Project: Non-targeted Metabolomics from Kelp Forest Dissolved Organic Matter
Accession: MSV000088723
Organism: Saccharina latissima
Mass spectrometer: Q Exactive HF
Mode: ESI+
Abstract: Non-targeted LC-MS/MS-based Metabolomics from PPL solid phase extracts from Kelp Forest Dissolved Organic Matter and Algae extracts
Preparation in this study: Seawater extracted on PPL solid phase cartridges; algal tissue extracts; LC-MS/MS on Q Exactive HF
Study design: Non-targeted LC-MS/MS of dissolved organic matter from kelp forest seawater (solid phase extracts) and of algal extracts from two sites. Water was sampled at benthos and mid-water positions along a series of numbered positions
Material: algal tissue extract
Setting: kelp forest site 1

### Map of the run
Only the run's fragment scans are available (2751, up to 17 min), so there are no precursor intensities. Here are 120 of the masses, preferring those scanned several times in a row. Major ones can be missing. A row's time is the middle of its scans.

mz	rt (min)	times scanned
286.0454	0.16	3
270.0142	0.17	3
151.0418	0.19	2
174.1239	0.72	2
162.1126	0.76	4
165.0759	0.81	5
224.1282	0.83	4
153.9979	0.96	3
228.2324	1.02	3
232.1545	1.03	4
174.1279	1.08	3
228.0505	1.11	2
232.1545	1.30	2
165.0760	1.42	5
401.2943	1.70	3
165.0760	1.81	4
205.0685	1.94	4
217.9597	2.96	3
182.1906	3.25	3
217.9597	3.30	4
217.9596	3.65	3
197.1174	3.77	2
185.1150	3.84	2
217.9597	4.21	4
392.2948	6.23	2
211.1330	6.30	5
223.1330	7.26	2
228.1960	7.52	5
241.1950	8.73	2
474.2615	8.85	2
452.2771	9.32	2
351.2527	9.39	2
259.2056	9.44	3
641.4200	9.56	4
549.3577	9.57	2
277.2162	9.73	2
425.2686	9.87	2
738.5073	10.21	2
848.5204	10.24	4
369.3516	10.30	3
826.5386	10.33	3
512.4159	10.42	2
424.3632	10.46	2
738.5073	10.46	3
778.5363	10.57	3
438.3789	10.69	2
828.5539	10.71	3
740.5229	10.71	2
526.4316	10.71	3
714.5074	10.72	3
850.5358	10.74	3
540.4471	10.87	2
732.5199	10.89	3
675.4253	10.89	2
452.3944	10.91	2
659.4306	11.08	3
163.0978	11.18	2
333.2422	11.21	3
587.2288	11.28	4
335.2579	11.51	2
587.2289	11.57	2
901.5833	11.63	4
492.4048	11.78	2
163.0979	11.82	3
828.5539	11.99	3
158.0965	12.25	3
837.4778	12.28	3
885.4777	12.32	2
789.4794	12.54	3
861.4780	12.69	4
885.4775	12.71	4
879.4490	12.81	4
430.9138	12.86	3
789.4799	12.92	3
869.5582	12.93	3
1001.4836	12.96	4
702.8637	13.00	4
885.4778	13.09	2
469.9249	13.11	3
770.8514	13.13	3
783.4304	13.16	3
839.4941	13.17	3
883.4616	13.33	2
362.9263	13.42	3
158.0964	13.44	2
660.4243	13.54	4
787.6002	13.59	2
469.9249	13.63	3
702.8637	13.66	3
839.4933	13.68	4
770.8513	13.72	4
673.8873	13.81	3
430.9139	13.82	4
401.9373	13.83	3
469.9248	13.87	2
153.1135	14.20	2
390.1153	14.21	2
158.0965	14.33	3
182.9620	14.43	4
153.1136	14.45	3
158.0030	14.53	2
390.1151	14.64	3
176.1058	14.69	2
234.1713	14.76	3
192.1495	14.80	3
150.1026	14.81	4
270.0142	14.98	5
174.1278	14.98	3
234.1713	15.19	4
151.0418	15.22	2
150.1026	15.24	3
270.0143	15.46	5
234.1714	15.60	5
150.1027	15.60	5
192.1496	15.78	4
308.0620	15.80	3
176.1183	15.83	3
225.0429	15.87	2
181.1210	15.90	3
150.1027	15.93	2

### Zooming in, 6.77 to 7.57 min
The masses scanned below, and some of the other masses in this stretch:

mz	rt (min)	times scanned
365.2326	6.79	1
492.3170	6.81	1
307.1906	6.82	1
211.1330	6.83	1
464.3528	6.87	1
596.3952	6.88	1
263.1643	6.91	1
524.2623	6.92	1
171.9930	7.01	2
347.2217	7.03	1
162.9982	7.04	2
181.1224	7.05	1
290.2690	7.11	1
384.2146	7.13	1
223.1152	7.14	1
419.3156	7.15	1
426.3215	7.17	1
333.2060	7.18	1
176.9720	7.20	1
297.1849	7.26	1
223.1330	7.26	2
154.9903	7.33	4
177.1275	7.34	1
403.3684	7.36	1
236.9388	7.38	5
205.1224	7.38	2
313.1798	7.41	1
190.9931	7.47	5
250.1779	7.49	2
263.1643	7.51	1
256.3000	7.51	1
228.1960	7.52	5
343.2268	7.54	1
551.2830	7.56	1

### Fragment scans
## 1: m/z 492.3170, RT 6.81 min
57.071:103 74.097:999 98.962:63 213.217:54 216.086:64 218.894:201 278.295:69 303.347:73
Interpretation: Low-mass fragments fit 74.097 C4H12N+. Tentative formulas, best first: C24H46NO9+, score 0.17. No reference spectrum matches.

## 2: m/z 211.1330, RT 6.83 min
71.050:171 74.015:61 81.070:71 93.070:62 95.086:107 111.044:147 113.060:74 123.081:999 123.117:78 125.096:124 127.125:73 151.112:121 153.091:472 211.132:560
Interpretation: Ion C12H19O3+, likely [M+H]+ of C12H18O3; structure open.
Peak formulas, by exact mass:
  m/z 71.050 C4H7O+
  m/z 81.070 C6H9+
  m/z 93.070 C7H9+
  m/z 95.086 C7H11+
  m/z 111.044 C6H7O2+
  m/z 113.060 C6H9O2+
  m/z 123.081 C8H11O+
  m/z 123.117 C9H15+
  m/z 125.096 C8H13O+
  m/z 151.112 C10H15O+
  m/z 153.091 C9H13O2+
  m/z 211.132 precursor

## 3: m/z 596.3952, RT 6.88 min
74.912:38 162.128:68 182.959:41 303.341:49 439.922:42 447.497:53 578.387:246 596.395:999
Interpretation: The ion is C36H54NO6+. A better scan would help confirm this.
Peak formulas, by exact mass:
  m/z 162.128 C11H16N+
  m/z 578.387 C36H52NO5+
  m/z 596.395 precursor

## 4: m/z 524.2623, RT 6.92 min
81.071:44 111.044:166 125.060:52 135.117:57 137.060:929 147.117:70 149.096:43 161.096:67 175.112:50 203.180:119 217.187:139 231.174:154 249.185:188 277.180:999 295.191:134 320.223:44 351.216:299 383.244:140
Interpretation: Precursor loses C2H8NO4P to 383.244. Low-mass fragments fit 161.096 C11H13O+, 147.117 C11H15+, 135.117 C10H15+, 125.060 C7H9O2+, 111.044 C6H7O2+. No confident formula. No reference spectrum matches.

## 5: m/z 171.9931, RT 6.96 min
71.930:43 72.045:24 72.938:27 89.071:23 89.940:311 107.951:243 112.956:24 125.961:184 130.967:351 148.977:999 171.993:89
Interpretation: Reads as inorganic or metal-containing ion.

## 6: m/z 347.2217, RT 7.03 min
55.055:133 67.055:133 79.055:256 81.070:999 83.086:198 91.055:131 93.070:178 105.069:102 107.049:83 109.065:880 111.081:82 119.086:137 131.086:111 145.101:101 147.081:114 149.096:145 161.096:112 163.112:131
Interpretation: The ion is C21H31O4+.
Peak formulas, by exact mass:
  m/z 55.055 C4H7+
  m/z 67.055 C5H7+
  m/z 79.055 C6H7+
  m/z 81.070 C6H9+
  m/z 83.086 C6H11+
  m/z 91.055 C7H7+
  m/z 93.070 C7H9+
  m/z 105.069 C8H9+
  m/z 107.049 C7H7O+
  m/z 109.065 C7H9O+
  m/z 111.081 C7H11O+
  m/z 119.086 C9H11+
  m/z 131.086 C10H11+
  m/z 145.101 C11H13+
  m/z 147.081 C10H11O+
  m/z 149.096 C10H13O+
  m/z 161.096 C11H13O+
  m/z 163.112 C11H15O+

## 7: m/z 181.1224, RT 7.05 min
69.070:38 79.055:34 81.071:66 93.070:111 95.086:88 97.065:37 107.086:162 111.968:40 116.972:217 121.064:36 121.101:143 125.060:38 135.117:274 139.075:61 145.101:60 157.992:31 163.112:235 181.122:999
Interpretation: Likely Dihydroactinidiolide, CC1(C)CCCC2(C)OC(=O)C=C12 (C11H16O2, [M+H]+).
Peak formulas, by exact mass:
  m/z 69.070 C5H9+
  m/z 79.055 C6H7+
  m/z 81.071 C6H9+
  m/z 93.070 C7H9+
  m/z 95.086 C7H11+
  m/z 97.065 C6H9O+
  m/z 107.086 C8H11+
  m/z 121.064 C8H9O+
  m/z 121.101 C9H13+
  m/z 125.060 C7H9O2+
  m/z 135.117 C10H15+
  m/z 139.075 C8H11O2+
  m/z 145.101 C11H13+
  m/z 163.112 C11H15O+
  m/z 181.122 precursor
Ranked candidates for C11H16O2 [M+H]+:
  81% Dihydroactinidiolide, CC1(C)CCCC2(C)OC(=O)C=C12
  19% none of these

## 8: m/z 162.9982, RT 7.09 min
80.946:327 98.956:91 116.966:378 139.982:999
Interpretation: Reads as inorganic or metal-containing ion.

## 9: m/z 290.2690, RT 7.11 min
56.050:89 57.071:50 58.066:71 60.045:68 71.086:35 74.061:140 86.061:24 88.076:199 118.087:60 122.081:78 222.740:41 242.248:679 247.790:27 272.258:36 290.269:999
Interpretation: The ion is C16H36NO3+. Likely class: Organonitrogen compounds.
Peak formulas, by exact mass:
  m/z 56.050 C3H6N+
  m/z 57.071 C4H9+
  m/z 58.066 C3H8N+
  m/z 60.045 C2H6NO+
  m/z 71.086 C5H11+
  m/z 74.061 C3H8NO+
  m/z 88.076 C4H10NO+
  m/z 118.087 C5H12NO2+
  m/z 122.081 C4H12NO3+
  m/z 242.248 C15H32NO+
  m/z 290.269 precursor

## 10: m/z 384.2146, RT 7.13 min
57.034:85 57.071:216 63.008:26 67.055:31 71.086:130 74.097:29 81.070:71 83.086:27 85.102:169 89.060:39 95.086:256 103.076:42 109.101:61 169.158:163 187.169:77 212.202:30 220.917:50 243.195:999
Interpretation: LPE 11:0, C16H34NO7P, [M+H]+; lysophosphatidylethanolamine by its class-specific fragments.
Peak formulas, by exact mass:
  m/z 57.034 C3H5O+
  m/z 57.071 C4H9+
  m/z 71.086 C5H11+
  m/z 81.070 C6H9+
  m/z 85.102 C6H13+
  m/z 95.086 C7H11+
  m/z 103.076 C5H11O2+
  m/z 109.101 C8H13+
  m/z 169.158 C11H21O+
  m/z 187.169 C11H23O2+
  m/z 243.195 C14H27O3+

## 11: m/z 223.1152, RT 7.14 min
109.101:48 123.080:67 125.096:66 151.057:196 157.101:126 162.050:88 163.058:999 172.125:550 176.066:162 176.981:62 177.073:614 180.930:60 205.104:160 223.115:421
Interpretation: Ion C13H19OS+, likely [M+H]+ of C13H18OS; structure open.
Peak formulas, by exact mass:
  m/z 109.101 C8H13+
  m/z 123.080 C8H11O+
  m/z 125.096 C8H13O+
  m/z 151.057 C9H11S+
  m/z 157.101 C12H13+
  m/z 163.058 C10H11S+
  m/z 172.125 C13H16+•
  m/z 176.066 C11H12S+•
  m/z 177.073 C11H13S+
  m/z 205.104 C13H17S+
  m/z 223.115 precursor

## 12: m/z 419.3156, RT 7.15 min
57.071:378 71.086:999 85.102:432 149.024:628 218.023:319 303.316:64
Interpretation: Ion C26H43O4+, likely [M+H]+ of C26H42O4; structure open. Likely class: Benzene and substituted derivatives.
Peak formulas, by exact mass:
  m/z 57.071 C4H9+
  m/z 71.086 C5H11+
  m/z 85.102 C6H13+
  m/z 149.024 C8H5O3+

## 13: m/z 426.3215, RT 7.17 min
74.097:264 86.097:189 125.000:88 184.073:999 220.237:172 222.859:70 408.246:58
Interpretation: Low-mass fragments fit 86.097 C5H12N+, 74.097 C4H12N+. No confident formula. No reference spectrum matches.

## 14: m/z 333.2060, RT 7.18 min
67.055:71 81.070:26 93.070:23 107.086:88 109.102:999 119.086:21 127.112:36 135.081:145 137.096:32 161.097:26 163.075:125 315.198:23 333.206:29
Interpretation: The ion is C20H29O4+. Likely class: Prenol lipids.
Peak formulas, by exact mass:
  m/z 67.055 C5H7+
  m/z 107.086 C8H11+
  m/z 109.102 C8H13+
  m/z 135.081 C9H11O+
  m/z 163.075 C10H11O2+
  m/z 333.206 precursor

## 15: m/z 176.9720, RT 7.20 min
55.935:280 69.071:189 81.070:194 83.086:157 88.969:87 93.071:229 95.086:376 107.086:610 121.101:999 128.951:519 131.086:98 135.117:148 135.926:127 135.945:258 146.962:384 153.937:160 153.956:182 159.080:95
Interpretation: Reads as inorganic or metal-containing ion. A better scan would help confirm this.

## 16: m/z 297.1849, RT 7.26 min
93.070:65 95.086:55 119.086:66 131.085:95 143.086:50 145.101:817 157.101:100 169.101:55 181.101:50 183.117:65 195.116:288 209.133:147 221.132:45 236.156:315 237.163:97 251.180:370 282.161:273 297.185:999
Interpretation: The ion is C20H25O2+. Likely class: Prenol lipids.
Peak formulas, by exact mass:
  m/z 93.070 C7H9+
  m/z 95.086 C7H11+
  m/z 119.086 C9H11+
  m/z 131.085 C10H11+
  m/z 143.086 C11H11+
  m/z 145.101 C11H13+
  m/z 157.101 C12H13+
  m/z 169.101 C13H13+
  m/z 181.101 C14H13+
  m/z 183.117 C14H15+
  m/z 209.133 C16H17+
  m/z 251.180 C19H23+
  m/z 282.161 C19H22O2+•
  m/z 297.185 precursor

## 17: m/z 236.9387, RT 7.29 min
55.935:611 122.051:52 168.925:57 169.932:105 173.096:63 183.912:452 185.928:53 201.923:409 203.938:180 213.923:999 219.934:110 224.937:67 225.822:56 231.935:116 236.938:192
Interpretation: Reads as inorganic or metal-containing ion.

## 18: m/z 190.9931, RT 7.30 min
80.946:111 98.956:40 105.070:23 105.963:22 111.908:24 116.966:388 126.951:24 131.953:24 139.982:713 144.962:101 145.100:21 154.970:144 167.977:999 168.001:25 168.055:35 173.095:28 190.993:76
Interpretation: Reads as inorganic or metal-containing ion.

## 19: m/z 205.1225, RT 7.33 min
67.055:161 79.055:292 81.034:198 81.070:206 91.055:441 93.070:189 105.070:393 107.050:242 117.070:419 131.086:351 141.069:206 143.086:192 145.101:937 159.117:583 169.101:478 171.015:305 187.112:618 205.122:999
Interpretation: The ion is C13H17O2+.
Peak formulas, by exact mass:
  m/z 67.055 C5H7+
  m/z 79.055 C6H7+
  m/z 81.034 C5H5O+
  m/z 81.070 C6H9+
  m/z 91.055 C7H7+
  m/z 93.070 C7H9+
  m/z 105.070 C8H9+
  m/z 107.050 C7H7O+
  m/z 117.070 C9H9+
  m/z 131.086 C10H11+
  m/z 141.069 C11H9+
  m/z 143.086 C11H11+
  m/z 145.101 C11H13+
  m/z 159.117 C12H15+
  m/z 169.101 C13H13+
  m/z 187.112 C13H15O+
  m/z 205.122 precursor

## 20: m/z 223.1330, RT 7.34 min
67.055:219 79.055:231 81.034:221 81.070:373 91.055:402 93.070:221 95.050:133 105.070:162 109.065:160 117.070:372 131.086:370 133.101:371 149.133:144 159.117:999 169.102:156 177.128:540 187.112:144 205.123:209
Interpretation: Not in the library, but it fragments like Damsin (C=C1C(=O)OC2C1CCC(C)C1CCC(=O)C12C) offset by -26.0157 = -C2H2. That gives C13H18O3 ([M+H]+). Likely change: C2H2 fewer. The link is tentative.
Peak formulas, by exact mass:
  m/z 67.055 C5H7+
  m/z 79.055 C6H7+
  m/z 81.070 C6H9+
  m/z 91.055 C7H7+
  m/z 93.070 C7H9+
  m/z 95.050 C6H7O+
  m/z 105.070 C8H9+
  m/z 109.065 C7H9O+
  m/z 117.070 C9H9+
  m/z 131.086 C10H11+
  m/z 133.101 C10H13+
  m/z 149.133 C11H17+
  m/z 159.117 C12H15+
  m/z 169.102 C13H13+
  m/z 177.128 C12H17O+
  m/z 187.112 C13H15O+
  m/z 205.123 C13H17O2+

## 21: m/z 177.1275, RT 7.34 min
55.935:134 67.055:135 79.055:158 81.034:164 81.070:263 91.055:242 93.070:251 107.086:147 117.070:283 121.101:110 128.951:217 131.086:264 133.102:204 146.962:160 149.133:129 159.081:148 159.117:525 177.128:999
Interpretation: The ion is C12H17O+.
Peak formulas, by exact mass:
  m/z 67.055 C5H7+
  m/z 79.055 C6H7+
  m/z 81.034 C5H5O+
  m/z 81.070 C6H9+
  m/z 91.055 C7H7+
  m/z 93.070 C7H9+
  m/z 107.086 C8H11+
  m/z 117.070 C9H9+
  m/z 121.101 C9H13+
  m/z 131.086 C10H11+
  m/z 133.102 C10H13+
  m/z 149.133 C11H17+
  m/z 159.117 C12H15+
  m/z 177.128 precursor

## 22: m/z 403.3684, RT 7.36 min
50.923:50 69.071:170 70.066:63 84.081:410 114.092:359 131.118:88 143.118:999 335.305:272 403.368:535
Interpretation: Ion C26H47N2O+, likely [M+H]+ of C26H46N2O; structure open.
Peak formulas, by exact mass:
  m/z 69.071 C5H9+
  m/z 70.066 C4H8N+
  m/z 84.081 C5H10N+
  m/z 114.092 C6H12NO+
  m/z 131.118 C6H15N2O+
  m/z 143.118 C7H15N2O+
  m/z 403.368 precursor

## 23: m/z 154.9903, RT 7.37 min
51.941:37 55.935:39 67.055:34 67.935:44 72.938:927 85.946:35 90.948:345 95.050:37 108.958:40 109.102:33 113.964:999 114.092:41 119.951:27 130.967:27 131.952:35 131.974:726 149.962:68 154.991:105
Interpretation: Reads as inorganic or metal-containing ion.

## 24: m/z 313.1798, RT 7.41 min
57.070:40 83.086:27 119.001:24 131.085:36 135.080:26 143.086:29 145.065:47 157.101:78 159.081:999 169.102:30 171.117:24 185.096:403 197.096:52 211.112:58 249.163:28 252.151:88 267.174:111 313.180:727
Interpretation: The ion is C20H25O3+. Likely class: Prenol lipids.
Peak formulas, by exact mass:
  m/z 145.065 C10H9O+
  m/z 157.101 C12H13+
  m/z 159.081 C11H11O+
  m/z 185.096 C13H13O+
  m/z 197.096 C14H13O+
  m/z 211.112 C15H15O+
  m/z 313.180 precursor

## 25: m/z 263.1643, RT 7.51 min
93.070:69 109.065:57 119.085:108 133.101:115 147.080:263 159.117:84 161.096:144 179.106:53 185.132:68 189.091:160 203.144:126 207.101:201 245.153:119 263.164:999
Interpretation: The ion is C16H23O3+.
Peak formulas, by exact mass:
  m/z 93.070 C7H9+
  m/z 109.065 C7H9O+
  m/z 119.085 C9H11+
  m/z 133.101 C10H13+
  m/z 159.117 C12H15+
  m/z 161.096 C11H13O+
  m/z 185.132 C14H17+
  m/z 189.091 C12H13O2+
  m/z 203.144 C14H19O+
  m/z 263.164 precursor

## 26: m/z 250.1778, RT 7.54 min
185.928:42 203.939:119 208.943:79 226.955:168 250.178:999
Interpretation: The ion is C13H25NNaO2+. This ion alone may not settle the call.

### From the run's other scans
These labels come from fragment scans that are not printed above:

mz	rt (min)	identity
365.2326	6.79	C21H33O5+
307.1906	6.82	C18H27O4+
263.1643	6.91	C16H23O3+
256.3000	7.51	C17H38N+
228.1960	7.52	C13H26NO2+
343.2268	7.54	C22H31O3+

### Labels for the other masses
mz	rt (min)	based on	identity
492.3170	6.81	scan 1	unlabelled
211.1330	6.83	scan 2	probably C12H18O3 [M+H]+
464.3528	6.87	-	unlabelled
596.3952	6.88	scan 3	probably C36H54NO6+
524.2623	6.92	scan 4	unlabelled
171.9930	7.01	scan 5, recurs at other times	probably an inorganic or metal-containing ion (perhaps background, or a peak's tail)
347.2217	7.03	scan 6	C21H31O4+
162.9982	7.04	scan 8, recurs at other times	probably an inorganic or metal-containing ion (perhaps background, or a peak's tail)
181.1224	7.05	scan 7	likely Dihydroactinidiolide, C11H16O2 [M+H]+
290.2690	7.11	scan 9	C16H36NO3+
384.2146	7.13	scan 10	LPE 11:0, C16H34NO7P [M+H]+
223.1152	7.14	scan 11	probably C13H18OS [M+H]+
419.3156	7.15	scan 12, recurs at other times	probably C26H42O4 [M+H]+ (perhaps background, or a peak's tail)
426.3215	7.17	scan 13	unlabelled
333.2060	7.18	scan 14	C20H29O4+
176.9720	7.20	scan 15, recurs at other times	probably an inorganic or metal-containing ion (perhaps background, or a peak's tail)
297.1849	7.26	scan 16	C20H25O2+
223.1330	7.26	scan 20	probably C13H18O3 [M+H]+
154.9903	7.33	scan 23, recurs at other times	probably an inorganic or metal-containing ion (perhaps background, or a peak's tail)
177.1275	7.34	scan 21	C12H17O+
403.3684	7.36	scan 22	probably C26H46N2O [M+H]+
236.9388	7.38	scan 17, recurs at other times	probably an inorganic or metal-containing ion (perhaps background, or a peak's tail)
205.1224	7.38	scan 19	C13H17O2+
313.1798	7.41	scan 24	C20H25O3+
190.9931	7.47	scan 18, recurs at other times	probably an inorganic or metal-containing ion (perhaps background, or a peak's tail)
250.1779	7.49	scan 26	probably C13H25NNaO2+
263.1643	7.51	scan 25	C16H23O3+
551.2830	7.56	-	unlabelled